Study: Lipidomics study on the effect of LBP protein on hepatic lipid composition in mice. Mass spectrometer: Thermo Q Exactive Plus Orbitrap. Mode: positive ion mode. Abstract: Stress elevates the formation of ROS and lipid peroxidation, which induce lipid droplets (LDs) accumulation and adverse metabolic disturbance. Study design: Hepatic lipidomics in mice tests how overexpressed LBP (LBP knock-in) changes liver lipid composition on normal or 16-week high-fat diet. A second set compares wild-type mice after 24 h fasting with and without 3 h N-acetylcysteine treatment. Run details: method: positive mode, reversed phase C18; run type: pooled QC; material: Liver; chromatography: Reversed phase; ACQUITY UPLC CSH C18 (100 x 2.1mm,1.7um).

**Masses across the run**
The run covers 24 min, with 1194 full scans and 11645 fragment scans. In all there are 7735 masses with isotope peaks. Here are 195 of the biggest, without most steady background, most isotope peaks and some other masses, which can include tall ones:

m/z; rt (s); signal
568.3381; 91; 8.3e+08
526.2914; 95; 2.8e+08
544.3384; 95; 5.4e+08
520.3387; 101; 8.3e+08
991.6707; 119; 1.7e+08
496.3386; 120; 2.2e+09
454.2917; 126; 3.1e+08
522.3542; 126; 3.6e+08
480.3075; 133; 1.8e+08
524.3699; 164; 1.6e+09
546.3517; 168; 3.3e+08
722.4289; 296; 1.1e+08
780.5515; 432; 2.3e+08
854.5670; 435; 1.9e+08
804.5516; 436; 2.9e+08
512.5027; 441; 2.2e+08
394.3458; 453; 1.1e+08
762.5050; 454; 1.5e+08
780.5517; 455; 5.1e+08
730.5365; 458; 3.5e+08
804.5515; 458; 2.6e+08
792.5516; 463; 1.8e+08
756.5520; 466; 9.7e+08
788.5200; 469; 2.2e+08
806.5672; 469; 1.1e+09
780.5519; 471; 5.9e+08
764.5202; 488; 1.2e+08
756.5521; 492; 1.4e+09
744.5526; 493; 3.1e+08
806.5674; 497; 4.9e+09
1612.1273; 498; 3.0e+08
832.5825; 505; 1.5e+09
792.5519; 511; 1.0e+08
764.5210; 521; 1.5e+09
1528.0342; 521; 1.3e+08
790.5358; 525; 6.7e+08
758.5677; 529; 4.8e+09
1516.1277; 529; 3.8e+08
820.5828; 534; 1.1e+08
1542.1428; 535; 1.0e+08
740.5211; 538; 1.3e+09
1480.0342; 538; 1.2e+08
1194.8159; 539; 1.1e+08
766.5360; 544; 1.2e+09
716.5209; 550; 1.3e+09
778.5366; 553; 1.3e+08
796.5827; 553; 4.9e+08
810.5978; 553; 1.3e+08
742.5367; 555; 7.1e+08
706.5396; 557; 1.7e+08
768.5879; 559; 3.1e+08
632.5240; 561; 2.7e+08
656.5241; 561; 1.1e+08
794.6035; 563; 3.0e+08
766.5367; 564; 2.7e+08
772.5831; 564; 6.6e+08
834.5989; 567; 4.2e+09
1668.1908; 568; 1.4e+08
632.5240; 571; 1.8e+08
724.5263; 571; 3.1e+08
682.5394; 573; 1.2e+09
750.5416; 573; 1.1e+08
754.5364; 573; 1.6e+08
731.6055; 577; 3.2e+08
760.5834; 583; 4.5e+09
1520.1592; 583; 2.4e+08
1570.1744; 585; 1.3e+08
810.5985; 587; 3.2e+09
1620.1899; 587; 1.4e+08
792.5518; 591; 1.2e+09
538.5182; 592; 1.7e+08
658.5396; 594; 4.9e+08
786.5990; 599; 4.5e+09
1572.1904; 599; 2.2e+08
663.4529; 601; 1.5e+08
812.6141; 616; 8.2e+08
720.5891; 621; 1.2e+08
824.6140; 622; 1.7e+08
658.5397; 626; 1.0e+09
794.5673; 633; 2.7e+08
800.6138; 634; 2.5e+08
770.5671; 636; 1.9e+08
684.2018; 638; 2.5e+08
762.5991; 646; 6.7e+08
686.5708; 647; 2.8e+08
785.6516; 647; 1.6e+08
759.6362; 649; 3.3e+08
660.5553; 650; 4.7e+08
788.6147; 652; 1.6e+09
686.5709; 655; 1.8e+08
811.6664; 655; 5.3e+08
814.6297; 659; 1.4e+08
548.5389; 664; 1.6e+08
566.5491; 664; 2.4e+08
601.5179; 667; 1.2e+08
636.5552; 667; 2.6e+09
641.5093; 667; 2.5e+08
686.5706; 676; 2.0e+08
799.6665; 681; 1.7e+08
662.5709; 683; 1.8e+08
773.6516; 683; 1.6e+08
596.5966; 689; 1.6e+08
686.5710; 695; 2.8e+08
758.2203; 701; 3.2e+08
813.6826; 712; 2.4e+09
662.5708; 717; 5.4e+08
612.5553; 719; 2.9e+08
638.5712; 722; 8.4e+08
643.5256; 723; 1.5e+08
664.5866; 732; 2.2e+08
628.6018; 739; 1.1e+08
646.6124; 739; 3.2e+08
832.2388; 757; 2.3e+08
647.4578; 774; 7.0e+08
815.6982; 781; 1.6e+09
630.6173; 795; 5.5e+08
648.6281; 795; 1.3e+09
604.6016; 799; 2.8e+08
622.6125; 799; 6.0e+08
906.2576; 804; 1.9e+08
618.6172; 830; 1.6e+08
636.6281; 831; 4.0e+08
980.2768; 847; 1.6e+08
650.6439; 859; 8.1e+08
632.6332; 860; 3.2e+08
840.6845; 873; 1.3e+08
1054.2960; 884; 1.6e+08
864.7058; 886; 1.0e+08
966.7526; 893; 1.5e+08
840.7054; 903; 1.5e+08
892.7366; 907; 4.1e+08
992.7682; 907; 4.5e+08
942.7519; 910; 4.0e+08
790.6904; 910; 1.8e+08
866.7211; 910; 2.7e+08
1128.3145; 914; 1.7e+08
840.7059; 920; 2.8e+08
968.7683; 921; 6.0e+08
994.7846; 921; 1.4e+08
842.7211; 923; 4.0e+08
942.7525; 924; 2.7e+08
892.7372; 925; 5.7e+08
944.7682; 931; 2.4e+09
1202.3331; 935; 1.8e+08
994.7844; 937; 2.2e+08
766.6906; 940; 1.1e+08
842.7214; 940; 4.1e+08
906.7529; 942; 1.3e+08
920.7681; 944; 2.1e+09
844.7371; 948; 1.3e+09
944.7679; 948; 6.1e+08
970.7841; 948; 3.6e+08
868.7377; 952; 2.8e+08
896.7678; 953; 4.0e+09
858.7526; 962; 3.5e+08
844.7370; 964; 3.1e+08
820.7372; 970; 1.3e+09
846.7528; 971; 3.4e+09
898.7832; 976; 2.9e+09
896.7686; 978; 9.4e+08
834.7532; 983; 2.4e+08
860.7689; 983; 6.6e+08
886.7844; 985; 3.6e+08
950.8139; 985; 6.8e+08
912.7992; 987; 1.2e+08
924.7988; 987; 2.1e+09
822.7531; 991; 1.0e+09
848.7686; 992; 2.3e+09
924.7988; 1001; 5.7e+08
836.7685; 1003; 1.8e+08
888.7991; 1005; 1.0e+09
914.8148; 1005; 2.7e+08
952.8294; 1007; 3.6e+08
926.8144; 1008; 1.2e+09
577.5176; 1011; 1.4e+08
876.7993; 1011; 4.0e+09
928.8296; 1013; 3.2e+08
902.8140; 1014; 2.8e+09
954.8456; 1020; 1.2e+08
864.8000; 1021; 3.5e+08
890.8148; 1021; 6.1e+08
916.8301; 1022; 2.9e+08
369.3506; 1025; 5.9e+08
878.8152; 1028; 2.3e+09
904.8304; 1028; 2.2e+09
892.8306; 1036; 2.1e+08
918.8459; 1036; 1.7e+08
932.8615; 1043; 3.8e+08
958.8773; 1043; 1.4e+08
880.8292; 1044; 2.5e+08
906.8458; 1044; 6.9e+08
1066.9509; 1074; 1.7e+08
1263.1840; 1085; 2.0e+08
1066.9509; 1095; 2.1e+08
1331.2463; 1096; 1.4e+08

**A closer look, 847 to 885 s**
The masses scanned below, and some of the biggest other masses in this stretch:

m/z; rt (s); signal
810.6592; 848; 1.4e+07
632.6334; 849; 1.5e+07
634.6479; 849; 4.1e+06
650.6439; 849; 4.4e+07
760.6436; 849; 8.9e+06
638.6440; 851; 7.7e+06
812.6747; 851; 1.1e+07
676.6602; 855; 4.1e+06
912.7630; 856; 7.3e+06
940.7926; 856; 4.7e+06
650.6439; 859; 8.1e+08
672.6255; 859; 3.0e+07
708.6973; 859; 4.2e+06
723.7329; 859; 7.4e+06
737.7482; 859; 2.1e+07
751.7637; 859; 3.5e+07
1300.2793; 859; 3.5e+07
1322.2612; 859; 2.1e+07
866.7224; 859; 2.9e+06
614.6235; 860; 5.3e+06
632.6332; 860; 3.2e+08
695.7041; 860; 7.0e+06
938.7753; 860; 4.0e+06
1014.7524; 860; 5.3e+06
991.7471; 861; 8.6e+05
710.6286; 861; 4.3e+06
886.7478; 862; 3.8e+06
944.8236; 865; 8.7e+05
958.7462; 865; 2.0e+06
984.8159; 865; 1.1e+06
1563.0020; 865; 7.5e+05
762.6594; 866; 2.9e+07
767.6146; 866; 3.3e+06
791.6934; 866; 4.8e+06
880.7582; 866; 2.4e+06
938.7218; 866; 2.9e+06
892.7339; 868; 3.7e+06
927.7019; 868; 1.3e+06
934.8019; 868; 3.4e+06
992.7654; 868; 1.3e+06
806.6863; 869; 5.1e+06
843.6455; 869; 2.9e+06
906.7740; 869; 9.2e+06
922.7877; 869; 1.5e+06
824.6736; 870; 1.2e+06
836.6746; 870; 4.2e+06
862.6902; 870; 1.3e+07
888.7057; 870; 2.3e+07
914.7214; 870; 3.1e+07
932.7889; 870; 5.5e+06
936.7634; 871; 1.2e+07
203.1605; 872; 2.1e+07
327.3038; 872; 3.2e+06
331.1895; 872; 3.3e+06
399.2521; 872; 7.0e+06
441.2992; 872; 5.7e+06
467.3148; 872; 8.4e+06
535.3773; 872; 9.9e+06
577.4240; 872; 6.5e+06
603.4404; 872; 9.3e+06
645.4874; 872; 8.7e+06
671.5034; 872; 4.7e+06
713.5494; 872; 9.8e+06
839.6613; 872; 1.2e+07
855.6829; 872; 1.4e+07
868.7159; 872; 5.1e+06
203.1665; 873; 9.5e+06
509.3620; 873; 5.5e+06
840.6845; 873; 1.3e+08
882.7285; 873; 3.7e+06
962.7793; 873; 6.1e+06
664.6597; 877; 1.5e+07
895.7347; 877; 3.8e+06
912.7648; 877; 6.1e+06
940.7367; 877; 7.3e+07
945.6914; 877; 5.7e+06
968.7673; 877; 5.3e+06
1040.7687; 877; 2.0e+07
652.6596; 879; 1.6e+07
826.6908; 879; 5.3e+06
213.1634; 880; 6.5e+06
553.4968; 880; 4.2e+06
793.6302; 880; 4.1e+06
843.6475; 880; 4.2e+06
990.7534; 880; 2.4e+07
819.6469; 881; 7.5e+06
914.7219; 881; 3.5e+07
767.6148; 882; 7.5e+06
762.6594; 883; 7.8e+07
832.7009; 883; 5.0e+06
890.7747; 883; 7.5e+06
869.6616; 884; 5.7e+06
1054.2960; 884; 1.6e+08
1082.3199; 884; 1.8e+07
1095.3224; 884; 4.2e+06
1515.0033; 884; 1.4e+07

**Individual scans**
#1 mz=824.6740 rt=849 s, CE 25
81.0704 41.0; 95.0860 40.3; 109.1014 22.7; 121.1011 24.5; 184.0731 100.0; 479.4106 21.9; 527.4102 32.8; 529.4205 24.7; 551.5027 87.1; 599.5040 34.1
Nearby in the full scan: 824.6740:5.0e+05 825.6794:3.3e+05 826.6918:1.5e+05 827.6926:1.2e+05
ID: triacylglycerol; TG 49:7; C52H86O6; [M+NH4]+.
Peak formulas, by exact mass: 81.0704: C6H9+; 95.0860: C7H11+; 109.1014: C8H13+; 121.1011: C9H13+; 479.4106: C30H55O4+; 527.4102: C34H55O4+; 551.5027: C35H67O4+; 599.5040: C39H67O4+

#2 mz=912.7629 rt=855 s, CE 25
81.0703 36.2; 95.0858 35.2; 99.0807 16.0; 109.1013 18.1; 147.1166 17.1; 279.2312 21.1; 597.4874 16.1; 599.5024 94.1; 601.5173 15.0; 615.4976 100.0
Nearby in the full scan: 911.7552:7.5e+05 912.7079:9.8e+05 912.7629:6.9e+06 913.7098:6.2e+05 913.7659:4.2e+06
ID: Best ion formula, uncertain: C57H102NO7+.
Peak formulas, by exact mass: 81.0703: C6H9+; 95.0858: C7H11+; 99.0807: C6H11O+; 109.1013: C8H13+; 147.1166: C11H15+; 279.2312: C18H31O2+; 597.4874: C39H65O4+; 599.5024: C39H67O4+; 601.5173: C39H69O4+; 615.4976: C39H67O5+

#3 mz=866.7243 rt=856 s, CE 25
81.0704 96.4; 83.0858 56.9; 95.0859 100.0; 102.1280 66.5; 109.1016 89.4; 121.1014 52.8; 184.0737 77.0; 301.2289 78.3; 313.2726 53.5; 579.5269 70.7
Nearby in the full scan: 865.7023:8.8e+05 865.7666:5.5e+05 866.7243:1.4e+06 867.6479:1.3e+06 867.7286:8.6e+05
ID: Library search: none. No confident formula. Low-mass fragments fit 121.1014 C9H13+, 109.1016 C8H13+, 102.1280 C6H16N+, 95.0859 C7H11+, 83.0858 C6H11+, 81.0704 C6H9+.

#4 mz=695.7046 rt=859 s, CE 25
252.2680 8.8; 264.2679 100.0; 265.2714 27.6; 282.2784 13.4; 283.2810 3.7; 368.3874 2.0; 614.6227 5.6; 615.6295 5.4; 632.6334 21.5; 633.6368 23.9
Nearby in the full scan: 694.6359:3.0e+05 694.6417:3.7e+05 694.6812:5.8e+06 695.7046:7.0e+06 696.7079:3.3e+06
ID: Likely formula C44H87NO3 ([M+NH4]+, ion C44H91N2O3+). (p = 0.76).
Peak formulas, by exact mass: 252.2680: C17H34N+; 264.2679: C18H34N+; 282.2784: C18H36NO+; 614.6227: C42H80NO+; 632.6334: C42H82NO2+

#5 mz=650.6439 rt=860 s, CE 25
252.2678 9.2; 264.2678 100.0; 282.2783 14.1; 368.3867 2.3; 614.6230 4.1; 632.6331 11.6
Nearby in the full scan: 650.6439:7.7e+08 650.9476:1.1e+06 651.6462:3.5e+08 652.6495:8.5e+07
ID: The fragments point to ceramide: Cer 18:1;O2/24:0, C42H83NO3, [M+H]+. Double-bond positions are not determined.
Peak formulas, by exact mass: 264.2678: C18H34N+; 614.6230: C42H80NO+ loss of 2 H2O; 632.6331: C42H82NO2+ loss of H2O

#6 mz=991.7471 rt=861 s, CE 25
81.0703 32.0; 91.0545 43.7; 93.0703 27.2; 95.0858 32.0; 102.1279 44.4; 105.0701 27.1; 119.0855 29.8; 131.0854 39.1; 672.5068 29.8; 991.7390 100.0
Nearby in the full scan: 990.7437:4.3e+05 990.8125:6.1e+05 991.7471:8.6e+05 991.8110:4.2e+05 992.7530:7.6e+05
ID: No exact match. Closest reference: TG 60:15 ([M+NH4]+ 962.7232), shifted by +29.0265 (+CH3N). Formula C64H95NO6, [M+NH4]+. The link is tentative.
Peak formulas, by exact mass: 81.0703: C6H9+; 91.0545: C7H7+; 93.0703: C7H9+; 95.0858: C7H11+; 105.0701: C8H9+; 119.0855: C9H11+; 131.0854: C10H11+

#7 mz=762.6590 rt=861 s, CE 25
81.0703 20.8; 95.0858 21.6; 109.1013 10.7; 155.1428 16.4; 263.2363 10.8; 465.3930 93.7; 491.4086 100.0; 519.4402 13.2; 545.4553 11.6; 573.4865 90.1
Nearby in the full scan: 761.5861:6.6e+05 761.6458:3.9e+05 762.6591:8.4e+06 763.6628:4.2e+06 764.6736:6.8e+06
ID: triacylglycerol; TG 44:3; C47H84O6; [M+NH4]+.
Peak formulas, by exact mass: 81.0703: C6H9+; 95.0858: C7H11+; 109.1013: C8H13+; 155.1428: C10H19O+; 263.2363: C18H31O+; 465.3930: C29H53O4+; 491.4086: C31H55O4+; 519.4402: C33H59O4+; 545.4553: C35H61O4+; 573.4865: C37H65O4+

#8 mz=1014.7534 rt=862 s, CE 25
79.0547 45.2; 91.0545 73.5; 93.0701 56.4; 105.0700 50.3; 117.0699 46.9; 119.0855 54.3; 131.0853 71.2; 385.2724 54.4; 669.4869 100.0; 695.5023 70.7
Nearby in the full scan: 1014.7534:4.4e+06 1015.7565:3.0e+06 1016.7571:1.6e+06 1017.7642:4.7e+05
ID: Composition C67H100NO6+; not identified further. (p = 0.92). Class: Glycerolipids.
Peak formulas, by exact mass: 79.0547: C6H7+; 91.0545: C7H7+; 93.0701: C7H9+; 105.0700: C8H9+; 117.0699: C9H9+; 119.0855: C9H11+; 131.0853: C10H11+; 669.4869: C45H65O4+; 695.5023: C47H67O4+

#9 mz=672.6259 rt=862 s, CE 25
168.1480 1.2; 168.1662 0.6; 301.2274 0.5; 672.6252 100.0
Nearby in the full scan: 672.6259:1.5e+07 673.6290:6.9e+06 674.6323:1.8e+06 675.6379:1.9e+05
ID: Comes out with scan 5, and the two masses fit one molecule, C42H83NO3, as [M+H]+ there and [M+Na]+ here. So this ion is probably C42H83NNaO3+.

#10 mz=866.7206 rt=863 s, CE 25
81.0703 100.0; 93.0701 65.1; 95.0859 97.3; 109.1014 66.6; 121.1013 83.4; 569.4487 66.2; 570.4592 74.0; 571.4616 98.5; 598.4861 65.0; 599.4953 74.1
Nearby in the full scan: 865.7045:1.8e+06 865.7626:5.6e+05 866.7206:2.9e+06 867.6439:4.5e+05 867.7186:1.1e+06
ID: Best ion formula, uncertain: C55H96NO6+. (p = 0.88). Class: Glycerolipids.
Peak formulas, by exact mass: 81.0703: C6H9+; 93.0701: C7H9+; 95.0859: C7H11+; 109.1014: C8H13+; 121.1013: C9H13+; 571.4616: C36H61NO4+•; 598.4861: C38H64NO4+

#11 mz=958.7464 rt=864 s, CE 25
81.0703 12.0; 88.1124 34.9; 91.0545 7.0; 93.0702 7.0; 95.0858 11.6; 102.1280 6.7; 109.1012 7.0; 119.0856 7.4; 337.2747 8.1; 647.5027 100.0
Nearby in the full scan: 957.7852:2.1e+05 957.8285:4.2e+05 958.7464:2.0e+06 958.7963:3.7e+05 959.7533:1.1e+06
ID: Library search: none. No confident formula. Low-mass fragments fit 119.0856 C9H11+, 109.1012 C8H13+, 102.1280 C6H16N+, 95.0858 C7H11+, 93.0702 C7H9+, 91.0545 C7H7+, 88.1124 C5H14N+, 81.0703 C6H9+.

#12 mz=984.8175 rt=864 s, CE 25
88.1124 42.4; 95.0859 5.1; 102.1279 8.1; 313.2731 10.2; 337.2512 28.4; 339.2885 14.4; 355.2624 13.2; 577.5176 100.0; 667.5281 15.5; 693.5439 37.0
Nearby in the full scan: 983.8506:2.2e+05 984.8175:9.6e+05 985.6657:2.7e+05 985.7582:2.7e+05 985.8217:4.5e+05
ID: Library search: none. No confident formula. Low-mass fragments fit 102.1279 C6H16N+, 95.0859 C7H11+, 88.1124 C5H14N+.

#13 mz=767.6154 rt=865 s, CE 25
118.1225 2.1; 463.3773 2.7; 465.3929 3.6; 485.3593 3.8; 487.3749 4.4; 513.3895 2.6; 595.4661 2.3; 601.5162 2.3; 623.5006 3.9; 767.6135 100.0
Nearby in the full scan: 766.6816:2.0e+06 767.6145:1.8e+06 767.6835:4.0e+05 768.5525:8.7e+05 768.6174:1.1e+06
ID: Comes out with scan 7, and the two masses fit one molecule, C47H84O6, as [M+NH4]+ there and [M+Na]+ here. That would make the ion C47H84NaO6+.
Peak formulas, by exact mass: 485.3593: C29H50NaO4+; 487.3749: C29H52NaO4+; 601.5162: C37H70NaO4+; 623.5006: C39H68NaO4+; 767.6135: precursor

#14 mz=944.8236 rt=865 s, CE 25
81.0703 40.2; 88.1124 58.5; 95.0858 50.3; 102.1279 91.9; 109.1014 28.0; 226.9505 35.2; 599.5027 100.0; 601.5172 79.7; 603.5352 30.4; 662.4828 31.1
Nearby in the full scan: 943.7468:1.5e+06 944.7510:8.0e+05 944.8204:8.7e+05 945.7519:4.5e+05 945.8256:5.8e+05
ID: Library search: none. No confident formula. Low-mass fragments fit 109.1014 C8H13+, 102.1279 C6H16N+, 95.0858 C7H11+, 88.1124 C5H14N+, 81.0703 C6H9+. The spectrum may be mixed.

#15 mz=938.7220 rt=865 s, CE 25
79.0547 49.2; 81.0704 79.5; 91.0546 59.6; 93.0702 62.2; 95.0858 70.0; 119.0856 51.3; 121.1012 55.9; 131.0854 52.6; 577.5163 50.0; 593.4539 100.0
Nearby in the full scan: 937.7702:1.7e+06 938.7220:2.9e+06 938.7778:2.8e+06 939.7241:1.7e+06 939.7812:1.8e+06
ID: Composition C61H96NO6+; not identified further. (p = 1.00). Class: Glycerolipids.
Peak formulas, by exact mass: 79.0547: C6H7+; 81.0704: C6H9+; 91.0546: C7H7+; 93.0702: C7H9+; 95.0858: C7H11+; 119.0856: C9H11+; 121.1012: C9H13+; 131.0854: C10H11+

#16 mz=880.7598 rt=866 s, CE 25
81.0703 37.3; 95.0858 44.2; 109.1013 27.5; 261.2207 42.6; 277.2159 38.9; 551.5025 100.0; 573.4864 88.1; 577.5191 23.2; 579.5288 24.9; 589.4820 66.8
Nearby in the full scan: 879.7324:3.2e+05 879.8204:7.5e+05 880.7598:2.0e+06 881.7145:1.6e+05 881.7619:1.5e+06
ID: Best ion formula, uncertain: C53H102NO8+.
Peak formulas, by exact mass: 81.0703: C6H9+; 95.0858: C7H11+; 109.1013: C8H13+; 261.2207: C18H29O+; 277.2159: C18H29O2+; 551.5025: C35H67O4+; 577.5191: C37H69O4+

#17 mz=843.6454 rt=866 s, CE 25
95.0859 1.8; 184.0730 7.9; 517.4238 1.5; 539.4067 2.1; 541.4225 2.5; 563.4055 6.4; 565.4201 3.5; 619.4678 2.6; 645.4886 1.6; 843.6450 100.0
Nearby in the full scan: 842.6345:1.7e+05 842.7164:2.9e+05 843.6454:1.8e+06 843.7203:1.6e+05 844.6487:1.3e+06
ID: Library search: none. No confident formula. Low-mass fragments fit 95.0859 C7H11+.

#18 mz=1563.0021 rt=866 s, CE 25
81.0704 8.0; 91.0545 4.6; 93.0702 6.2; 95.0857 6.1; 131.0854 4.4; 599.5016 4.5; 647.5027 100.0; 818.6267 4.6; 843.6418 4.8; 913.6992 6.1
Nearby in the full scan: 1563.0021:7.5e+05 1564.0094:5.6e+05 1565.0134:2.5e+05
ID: Best ion formula, uncertain: C89H146NO17P2+. Some main peaks are unassigned, so the spectrum may be mixed.

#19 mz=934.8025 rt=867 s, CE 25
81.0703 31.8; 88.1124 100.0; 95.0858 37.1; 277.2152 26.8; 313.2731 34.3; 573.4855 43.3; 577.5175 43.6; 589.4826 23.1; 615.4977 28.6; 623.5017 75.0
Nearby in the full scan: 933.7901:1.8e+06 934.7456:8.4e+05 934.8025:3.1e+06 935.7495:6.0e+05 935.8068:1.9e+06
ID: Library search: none. No confident formula. Low-mass fragments fit 95.0858 C7H11+, 88.1124 C5H14N+, 81.0703 C6H9+.

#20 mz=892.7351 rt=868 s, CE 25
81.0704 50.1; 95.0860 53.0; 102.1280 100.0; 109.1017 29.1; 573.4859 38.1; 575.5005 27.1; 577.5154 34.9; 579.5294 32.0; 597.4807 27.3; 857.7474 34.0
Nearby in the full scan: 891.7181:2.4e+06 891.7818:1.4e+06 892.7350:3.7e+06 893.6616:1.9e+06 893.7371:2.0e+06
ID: Best ion formula, uncertain: C57H98NO6+. This scan alone may not settle the call. (p = 0.78).
Peak formulas, by exact mass: 81.0704: C6H9+; 95.0860: C7H11+; 102.1280: C6H16N+; 109.1017: C8H13+

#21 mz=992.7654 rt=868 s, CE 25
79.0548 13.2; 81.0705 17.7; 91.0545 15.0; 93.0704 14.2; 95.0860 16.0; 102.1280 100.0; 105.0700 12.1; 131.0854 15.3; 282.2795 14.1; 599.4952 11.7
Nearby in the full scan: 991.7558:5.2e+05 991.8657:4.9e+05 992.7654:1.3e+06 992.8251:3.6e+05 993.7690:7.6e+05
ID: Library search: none. No confident formula. Low-mass fragments fit 131.0854 C10H11+, 105.0700 C8H9+, 102.1280 C6H16N+, 95.0860 C7H11+, 93.0704 C7H9+, 91.0545 C7H7+, 81.0705 C6H9+, 79.0548 C6H7+.

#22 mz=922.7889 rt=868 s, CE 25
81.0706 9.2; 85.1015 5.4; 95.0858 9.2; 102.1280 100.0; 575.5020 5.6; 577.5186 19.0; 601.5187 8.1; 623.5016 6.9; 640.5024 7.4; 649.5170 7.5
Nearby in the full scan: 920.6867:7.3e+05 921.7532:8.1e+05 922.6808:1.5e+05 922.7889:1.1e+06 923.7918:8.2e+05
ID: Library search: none. No confident formula. Low-mass fragments fit 102.1280 C6H16N+, 95.0858 C7H11+, 85.1015 C6H13+, 81.0706 C6H9+.

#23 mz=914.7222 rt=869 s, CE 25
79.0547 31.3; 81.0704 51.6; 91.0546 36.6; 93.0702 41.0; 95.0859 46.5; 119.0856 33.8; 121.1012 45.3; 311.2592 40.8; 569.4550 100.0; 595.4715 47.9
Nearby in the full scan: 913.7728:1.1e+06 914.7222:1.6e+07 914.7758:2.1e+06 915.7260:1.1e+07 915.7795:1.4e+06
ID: Lipid: TG 56:11 (C59H92O6, [M+NH4]+). Only the total of carbons and double bonds is known.
Peak formulas, by exact mass: 79.0547: C6H7+; 81.0704: C6H9+; 91.0546: C7H7+; 93.0702: C7H9+; 95.0859: C7H11+; 119.0856: C9H11+; 121.1012: C9H13+; 311.2592: C19H35O3+; 569.4550: C37H61O4+; 595.4715: C39H63O4+

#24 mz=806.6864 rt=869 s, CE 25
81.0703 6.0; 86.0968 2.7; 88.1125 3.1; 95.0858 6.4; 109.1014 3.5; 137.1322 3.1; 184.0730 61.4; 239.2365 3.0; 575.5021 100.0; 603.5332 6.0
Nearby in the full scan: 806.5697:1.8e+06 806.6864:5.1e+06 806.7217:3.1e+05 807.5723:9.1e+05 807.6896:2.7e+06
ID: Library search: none. No confident formula. Low-mass fragments fit 95.0858 C7H11+, 81.0703 C6H9+.

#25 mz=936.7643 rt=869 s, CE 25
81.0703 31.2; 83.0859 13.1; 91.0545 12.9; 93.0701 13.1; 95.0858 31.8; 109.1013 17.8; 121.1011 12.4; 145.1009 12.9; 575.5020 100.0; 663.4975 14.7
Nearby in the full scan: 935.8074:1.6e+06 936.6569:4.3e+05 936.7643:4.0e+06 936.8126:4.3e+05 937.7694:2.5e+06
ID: Best ion formula, uncertain: C59H102NO7+.
Peak formulas, by exact mass: 81.0703: C6H9+; 83.0859: C6H11+; 91.0545: C7H7+; 93.0701: C7H9+; 95.0858: C7H11+; 109.1013: C8H13+; 121.1011: C9H13+; 145.1009: C11H13+; 575.5020: C37H67O4+; 663.4975: C43H67O5+

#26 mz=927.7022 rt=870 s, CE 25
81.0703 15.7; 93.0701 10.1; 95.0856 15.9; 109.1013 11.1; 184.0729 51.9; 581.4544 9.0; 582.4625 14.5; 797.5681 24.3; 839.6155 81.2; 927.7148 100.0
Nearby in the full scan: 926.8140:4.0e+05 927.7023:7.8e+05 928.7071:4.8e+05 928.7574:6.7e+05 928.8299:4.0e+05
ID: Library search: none. No confident formula. Low-mass fragments fit 109.1013 C8H13+, 95.0856 C7H11+, 93.0701 C7H9+, 81.0703 C6H9+.

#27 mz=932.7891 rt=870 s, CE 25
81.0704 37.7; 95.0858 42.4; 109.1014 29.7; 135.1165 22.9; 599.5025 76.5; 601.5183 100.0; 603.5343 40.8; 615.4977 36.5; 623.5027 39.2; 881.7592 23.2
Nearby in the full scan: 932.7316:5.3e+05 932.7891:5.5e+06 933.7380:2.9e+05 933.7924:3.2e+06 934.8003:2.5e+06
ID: Likely formula C57H102O8 ([M+NH4]+, ion C57H106NO8+). (p = 0.93). Class: Glycerolipids.
Peak formulas, by exact mass: 81.0704: C6H9+; 95.0858: C7H11+; 109.1014: C8H13+; 135.1165: C10H15+; 599.5025: C39H67O4+; 601.5183: C39H69O4+; 603.5343: C39H71O4+; 615.4977: C39H67O5+

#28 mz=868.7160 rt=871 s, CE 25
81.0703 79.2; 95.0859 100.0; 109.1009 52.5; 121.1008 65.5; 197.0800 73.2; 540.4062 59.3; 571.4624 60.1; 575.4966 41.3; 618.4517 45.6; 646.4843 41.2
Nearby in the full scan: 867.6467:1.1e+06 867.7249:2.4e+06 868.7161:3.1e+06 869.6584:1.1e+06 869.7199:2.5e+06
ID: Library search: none. No confident formula. Low-mass fragments fit 121.1008 C9H13+, 109.1009 C8H13+, 95.0859 C7H11+, 81.0703 C6H9+.

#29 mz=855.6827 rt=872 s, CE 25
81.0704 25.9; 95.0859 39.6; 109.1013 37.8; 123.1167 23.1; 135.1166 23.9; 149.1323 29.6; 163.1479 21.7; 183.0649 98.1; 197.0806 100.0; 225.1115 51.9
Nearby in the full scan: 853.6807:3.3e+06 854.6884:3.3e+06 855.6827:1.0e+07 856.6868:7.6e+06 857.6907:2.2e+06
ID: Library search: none. No confident formula. Low-mass fragments fit 163.1479 C12H19+, 149.1323 C11H17+, 135.1166 C10H15+, 123.1167 C9H15+, 109.1013 C8H13+, 95.0859 C7H11+, 81.0704 C6H9+.

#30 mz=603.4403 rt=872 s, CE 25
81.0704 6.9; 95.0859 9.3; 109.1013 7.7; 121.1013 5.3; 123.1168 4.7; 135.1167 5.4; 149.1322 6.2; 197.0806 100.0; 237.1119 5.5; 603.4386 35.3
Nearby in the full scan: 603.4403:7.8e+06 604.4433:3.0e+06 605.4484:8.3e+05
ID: Best ion formula, uncertain: C40H59O4+. (p = 0.59).
Peak formulas, by exact mass: 81.0704: C6H9+; 95.0859: C7H11+; 109.1013: C8H13+; 121.1013: C9H13+; 123.1168: C9H15+; 135.1167: C10H15+; 149.1322: C11H17+; 197.0806: C10H13O4+; 237.1119: C13H17O4+; 603.4386: precursor

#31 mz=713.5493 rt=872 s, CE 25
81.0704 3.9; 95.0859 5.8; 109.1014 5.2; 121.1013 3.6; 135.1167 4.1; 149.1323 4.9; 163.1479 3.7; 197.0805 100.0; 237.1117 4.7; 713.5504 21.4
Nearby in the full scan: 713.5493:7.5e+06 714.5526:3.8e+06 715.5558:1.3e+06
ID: Best ion formula, uncertain: C48H73O4+. (p = 0.55).
Peak formulas, by exact mass: 95.0859: C7H11+; 109.1014: C8H13+; 135.1167: C10H15+; 149.1323: C11H17+; 197.0805: C10H13O4+; 237.1117: C13H17O4+; 713.5504: precursor

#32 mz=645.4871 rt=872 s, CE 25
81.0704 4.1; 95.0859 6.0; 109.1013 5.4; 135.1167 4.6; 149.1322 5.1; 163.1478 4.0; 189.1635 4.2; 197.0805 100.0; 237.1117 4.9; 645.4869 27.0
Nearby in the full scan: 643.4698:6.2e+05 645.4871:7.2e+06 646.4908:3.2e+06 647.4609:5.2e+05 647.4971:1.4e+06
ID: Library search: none. Formula candidates: C43H65O4+ 0.85. If right, neutral C43H64O4, [M+H]+. Assuming C43H65O4+: fragment formulas: 237.1117 C13H17O4+, 197.0805 C10H13O4+, 189.1635 C14H21+, 163.1478 C12H19+, 149.1322 C11H17+, 135.1167 C10H15+, 109.1013 C8H13+, 95.0859 C7H11+, 81.0704 C6H9+.

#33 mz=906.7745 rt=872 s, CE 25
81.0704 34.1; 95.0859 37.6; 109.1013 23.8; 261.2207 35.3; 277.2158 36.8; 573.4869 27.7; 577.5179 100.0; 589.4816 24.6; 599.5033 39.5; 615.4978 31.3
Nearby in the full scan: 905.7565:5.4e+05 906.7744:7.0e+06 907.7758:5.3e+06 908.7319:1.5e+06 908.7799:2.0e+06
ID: Best ion formula, uncertain: C55H104NO8+.
Peak formulas, by exact mass: 81.0704: C6H9+; 95.0859: C7H11+; 109.1013: C8H13+; 261.2207: C18H29O+; 277.2158: C18H29O2+; 573.4869: C37H65O4+; 577.5179: C37H69O4+; 589.4816: C37H65O5+

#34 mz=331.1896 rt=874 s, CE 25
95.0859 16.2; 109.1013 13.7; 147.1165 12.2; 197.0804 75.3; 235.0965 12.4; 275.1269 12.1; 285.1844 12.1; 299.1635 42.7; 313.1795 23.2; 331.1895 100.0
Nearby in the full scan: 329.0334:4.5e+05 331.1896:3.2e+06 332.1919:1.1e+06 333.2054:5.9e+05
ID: Composition C20H27O4+; not identified further. (p = 0.99).
Peak formulas, by exact mass: 95.0859: C7H11+; 109.1013: C8H13+; 147.1165: C11H15+; 197.0804: C10H13O4+; 235.0965: C13H15O4+ loss of C7H12; 285.1844: C19H25O2+ loss of CH2O2; 299.1635: C19H23O3+ loss of CH4O; 313.1795: C20H25O3+ loss of H2O; 331.1895: precursor

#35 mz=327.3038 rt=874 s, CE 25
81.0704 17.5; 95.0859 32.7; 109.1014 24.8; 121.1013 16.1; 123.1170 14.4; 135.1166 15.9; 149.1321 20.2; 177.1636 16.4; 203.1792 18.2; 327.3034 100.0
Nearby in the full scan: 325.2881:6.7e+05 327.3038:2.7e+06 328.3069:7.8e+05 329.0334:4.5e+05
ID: Composition C24H39+; not identified further. (p = 0.92).
Peak formulas, by exact mass: 81.0704: C6H9+; 95.0859: C7H11+; 109.1014: C8H13+; 121.1013: C9H13+; 123.1170: C9H15+; 135.1166: C10H15+; 149.1321: C11H17+; 177.1636: C13H21+; 203.1792: C15H23+; 327.3034: precursor

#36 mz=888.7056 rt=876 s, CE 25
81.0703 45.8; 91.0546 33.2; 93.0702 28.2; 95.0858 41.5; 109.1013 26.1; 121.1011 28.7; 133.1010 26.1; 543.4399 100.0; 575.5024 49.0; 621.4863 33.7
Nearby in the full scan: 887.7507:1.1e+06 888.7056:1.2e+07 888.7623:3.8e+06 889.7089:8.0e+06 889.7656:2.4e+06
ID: Likely formula C57H90O6 ([M+NH4]+, ion C57H94NO6+). (p = 0.98). Class: Glycerolipids.
Peak formulas, by exact mass: 81.0703: C6H9+; 91.0546: C7H7+; 93.0702: C7H9+; 95.0858: C7H11+; 109.1013: C8H13+; 121.1011: C9H13+; 133.1010: C10H13+; 543.4399: C35H59O4+; 575.5024: C37H67O4+; 621.4863: C41H65O4+

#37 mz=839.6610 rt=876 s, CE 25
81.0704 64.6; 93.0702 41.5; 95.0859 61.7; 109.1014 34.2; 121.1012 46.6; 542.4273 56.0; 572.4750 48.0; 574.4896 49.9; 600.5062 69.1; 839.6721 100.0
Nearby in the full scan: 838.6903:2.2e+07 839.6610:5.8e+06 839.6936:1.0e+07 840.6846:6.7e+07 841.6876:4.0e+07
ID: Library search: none. No confident formula. Low-mass fragments fit 121.1012 C9H13+, 109.1014 C8H13+, 95.0859 C7H11+, 93.0702 C7H9+, 81.0704 C6H9+. The spectrum may be mixed.

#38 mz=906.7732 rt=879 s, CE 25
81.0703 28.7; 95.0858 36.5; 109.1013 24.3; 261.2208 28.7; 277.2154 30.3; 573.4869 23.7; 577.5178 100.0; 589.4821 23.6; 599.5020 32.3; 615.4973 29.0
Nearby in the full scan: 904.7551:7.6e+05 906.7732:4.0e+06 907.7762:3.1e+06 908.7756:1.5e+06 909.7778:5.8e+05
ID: Best ion formula, uncertain: C55H104NO8+.
Peak formulas, by exact mass: 81.0703: C6H9+; 95.0858: C7H11+; 109.1013: C8H13+; 261.2208: C18H29O+; 277.2154: C18H29O2+; 573.4869: C37H65O4+; 577.5178: C37H69O4+; 589.4821: C37H65O5+

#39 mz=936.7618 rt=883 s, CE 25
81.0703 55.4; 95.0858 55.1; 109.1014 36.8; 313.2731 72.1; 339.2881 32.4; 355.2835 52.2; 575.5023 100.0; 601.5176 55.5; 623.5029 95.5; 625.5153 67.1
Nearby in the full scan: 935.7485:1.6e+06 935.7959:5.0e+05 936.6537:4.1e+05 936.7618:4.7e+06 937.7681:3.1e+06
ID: Precursor ion composition C59H102NO7+; no structure assigned.
Peak formulas, by exact mass: 81.0703: C6H9+; 95.0858: C7H11+; 109.1014: C8H13+; 313.2731: C19H37O3+; 355.2835: C21H39O4+; 575.5023: C37H67O4+; 601.5176: C39H69O4+; 623.5029: C41H67O4+

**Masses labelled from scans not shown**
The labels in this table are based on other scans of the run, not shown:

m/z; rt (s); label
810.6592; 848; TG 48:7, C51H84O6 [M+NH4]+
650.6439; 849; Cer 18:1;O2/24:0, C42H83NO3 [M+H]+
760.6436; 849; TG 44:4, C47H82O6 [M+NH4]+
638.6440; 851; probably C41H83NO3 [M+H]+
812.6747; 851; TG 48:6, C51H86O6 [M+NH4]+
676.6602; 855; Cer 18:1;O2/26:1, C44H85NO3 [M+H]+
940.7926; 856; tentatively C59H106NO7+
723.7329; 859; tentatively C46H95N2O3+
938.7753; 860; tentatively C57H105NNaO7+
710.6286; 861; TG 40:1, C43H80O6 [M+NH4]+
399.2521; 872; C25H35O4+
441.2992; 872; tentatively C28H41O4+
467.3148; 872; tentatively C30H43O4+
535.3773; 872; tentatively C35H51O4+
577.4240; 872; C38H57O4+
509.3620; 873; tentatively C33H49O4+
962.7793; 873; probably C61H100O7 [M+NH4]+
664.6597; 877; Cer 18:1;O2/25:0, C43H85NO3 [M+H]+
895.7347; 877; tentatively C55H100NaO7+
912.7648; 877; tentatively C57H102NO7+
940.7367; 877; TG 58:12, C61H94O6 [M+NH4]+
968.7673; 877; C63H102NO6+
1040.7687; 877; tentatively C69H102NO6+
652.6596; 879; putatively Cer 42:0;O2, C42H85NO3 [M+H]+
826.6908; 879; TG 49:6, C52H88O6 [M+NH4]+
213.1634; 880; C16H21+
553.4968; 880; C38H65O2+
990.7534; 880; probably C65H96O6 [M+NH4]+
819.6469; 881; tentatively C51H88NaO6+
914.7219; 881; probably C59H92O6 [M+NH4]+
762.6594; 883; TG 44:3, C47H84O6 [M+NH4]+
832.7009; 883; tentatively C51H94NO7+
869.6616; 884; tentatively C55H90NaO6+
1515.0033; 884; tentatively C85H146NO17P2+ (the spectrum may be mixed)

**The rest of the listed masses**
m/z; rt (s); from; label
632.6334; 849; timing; probably [M+H-H2O]+ of the molecule that gives 650.6439 (Cer 18:1;O2/24:0)
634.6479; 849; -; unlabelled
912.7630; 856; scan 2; tentatively C57H102NO7+
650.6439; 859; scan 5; Cer 18:1;O2/24:0, C42H83NO3 [M+H]+
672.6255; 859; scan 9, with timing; probably [M+Na]+ of the molecule that gives 650.6439 (Cer 18:1;O2/24:0)
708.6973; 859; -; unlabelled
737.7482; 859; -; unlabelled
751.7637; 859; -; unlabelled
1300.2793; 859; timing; probably [2M+H]+ of the molecule that gives 650.6439 (Cer 18:1;O2/24:0)
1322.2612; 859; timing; probably [2M+Na]+ of the molecule that gives 650.6439 (Cer 18:1;O2/24:0)
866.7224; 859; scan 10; tentatively C55H96NO6+
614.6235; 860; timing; probably [M+H-2H2O]+ of the molecule that gives 650.6439 (Cer 18:1;O2/24:0)
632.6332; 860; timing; probably [M+H-H2O]+ of the molecule that gives 650.6439 (Cer 18:1;O2/24:0)
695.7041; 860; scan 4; probably C44H87NO3 [M+NH4]+
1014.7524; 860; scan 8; C67H100NO6+
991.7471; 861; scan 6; probably C64H95NO6 [M+NH4]+
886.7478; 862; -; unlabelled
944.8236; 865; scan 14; unlabelled
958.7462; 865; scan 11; unlabelled
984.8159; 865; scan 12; unlabelled
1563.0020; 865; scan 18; tentatively C89H146NO17P2+ (the spectrum may be mixed)
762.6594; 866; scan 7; TG 44:3, C47H84O6 [M+NH4]+
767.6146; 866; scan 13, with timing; probably [M+Na]+ of the molecule that gives 762.6594 (TG 44:3)
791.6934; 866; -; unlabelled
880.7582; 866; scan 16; tentatively C53H102NO8+
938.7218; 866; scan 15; C61H96NO6+
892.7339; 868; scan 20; tentatively C57H98NO6+
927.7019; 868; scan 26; unlabelled
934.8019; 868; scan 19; unlabelled
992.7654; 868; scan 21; unlabelled
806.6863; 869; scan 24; unlabelled
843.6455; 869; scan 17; unlabelled
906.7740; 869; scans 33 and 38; tentatively C55H104NO8+
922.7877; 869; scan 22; unlabelled
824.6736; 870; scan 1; TG 49:7, C52H86O6 [M+NH4]+
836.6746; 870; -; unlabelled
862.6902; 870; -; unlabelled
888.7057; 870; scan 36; probably C57H90O6 [M+NH4]+
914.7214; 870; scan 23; TG 56:11, C59H92O6 [M+NH4]+
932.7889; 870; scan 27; probably C57H102O8 [M+NH4]+
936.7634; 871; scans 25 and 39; tentatively C59H102NO7+
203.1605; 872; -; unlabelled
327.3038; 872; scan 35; C24H39+
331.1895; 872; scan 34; C20H27O4+
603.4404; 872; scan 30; tentatively C40H59O4+
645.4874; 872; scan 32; unlabelled
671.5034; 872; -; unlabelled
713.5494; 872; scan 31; tentatively C48H73O4+
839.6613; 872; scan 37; unlabelled
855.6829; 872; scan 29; unlabelled
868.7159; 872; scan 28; unlabelled
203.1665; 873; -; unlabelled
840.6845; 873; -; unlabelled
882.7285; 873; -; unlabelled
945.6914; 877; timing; probably [M+Na]+ of the molecule that gives 940.7367 (TG 58:12)
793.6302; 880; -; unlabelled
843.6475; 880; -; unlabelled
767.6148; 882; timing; probably [M+Na]+ of the molecule that gives 762.6594 (TG 44:3)
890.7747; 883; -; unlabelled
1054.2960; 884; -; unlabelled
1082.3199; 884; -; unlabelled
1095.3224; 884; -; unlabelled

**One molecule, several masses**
- At 849 s, 2 masses probably come from one molecule, Cer 18:1;O2/24:0 (C42H83NO3): 650.6439 [M+H]+ and 632.6334 [M+H-H2O]+.
- At 859 s, 6 masses probably come from one molecule, Cer 18:1;O2/24:0 (C42H83NO3): 650.6439 [M+H]+, 672.6255 [M+Na]+, 632.6332 [M+H-H2O]+, 614.6235 [M+H-2H2O]+, 1300.2793 [2M+H]+ and 1322.2612 [2M+Na]+.
- At 866 s, 2 masses probably come from one molecule, TG 44:3 (C47H84O6): 762.6594 [M+NH4]+ and 767.6146 [M+Na]+.
- At 877 s, 2 masses probably come from one molecule, TG 58:12 (C61H94O6): 940.7367 [M+NH4]+ and 945.6914 [M+Na]+.
- At 883 s, 2 masses probably come from one molecule, TG 44:3 (C47H84O6): 762.6594 [M+NH4]+ and 767.6148 [M+Na]+.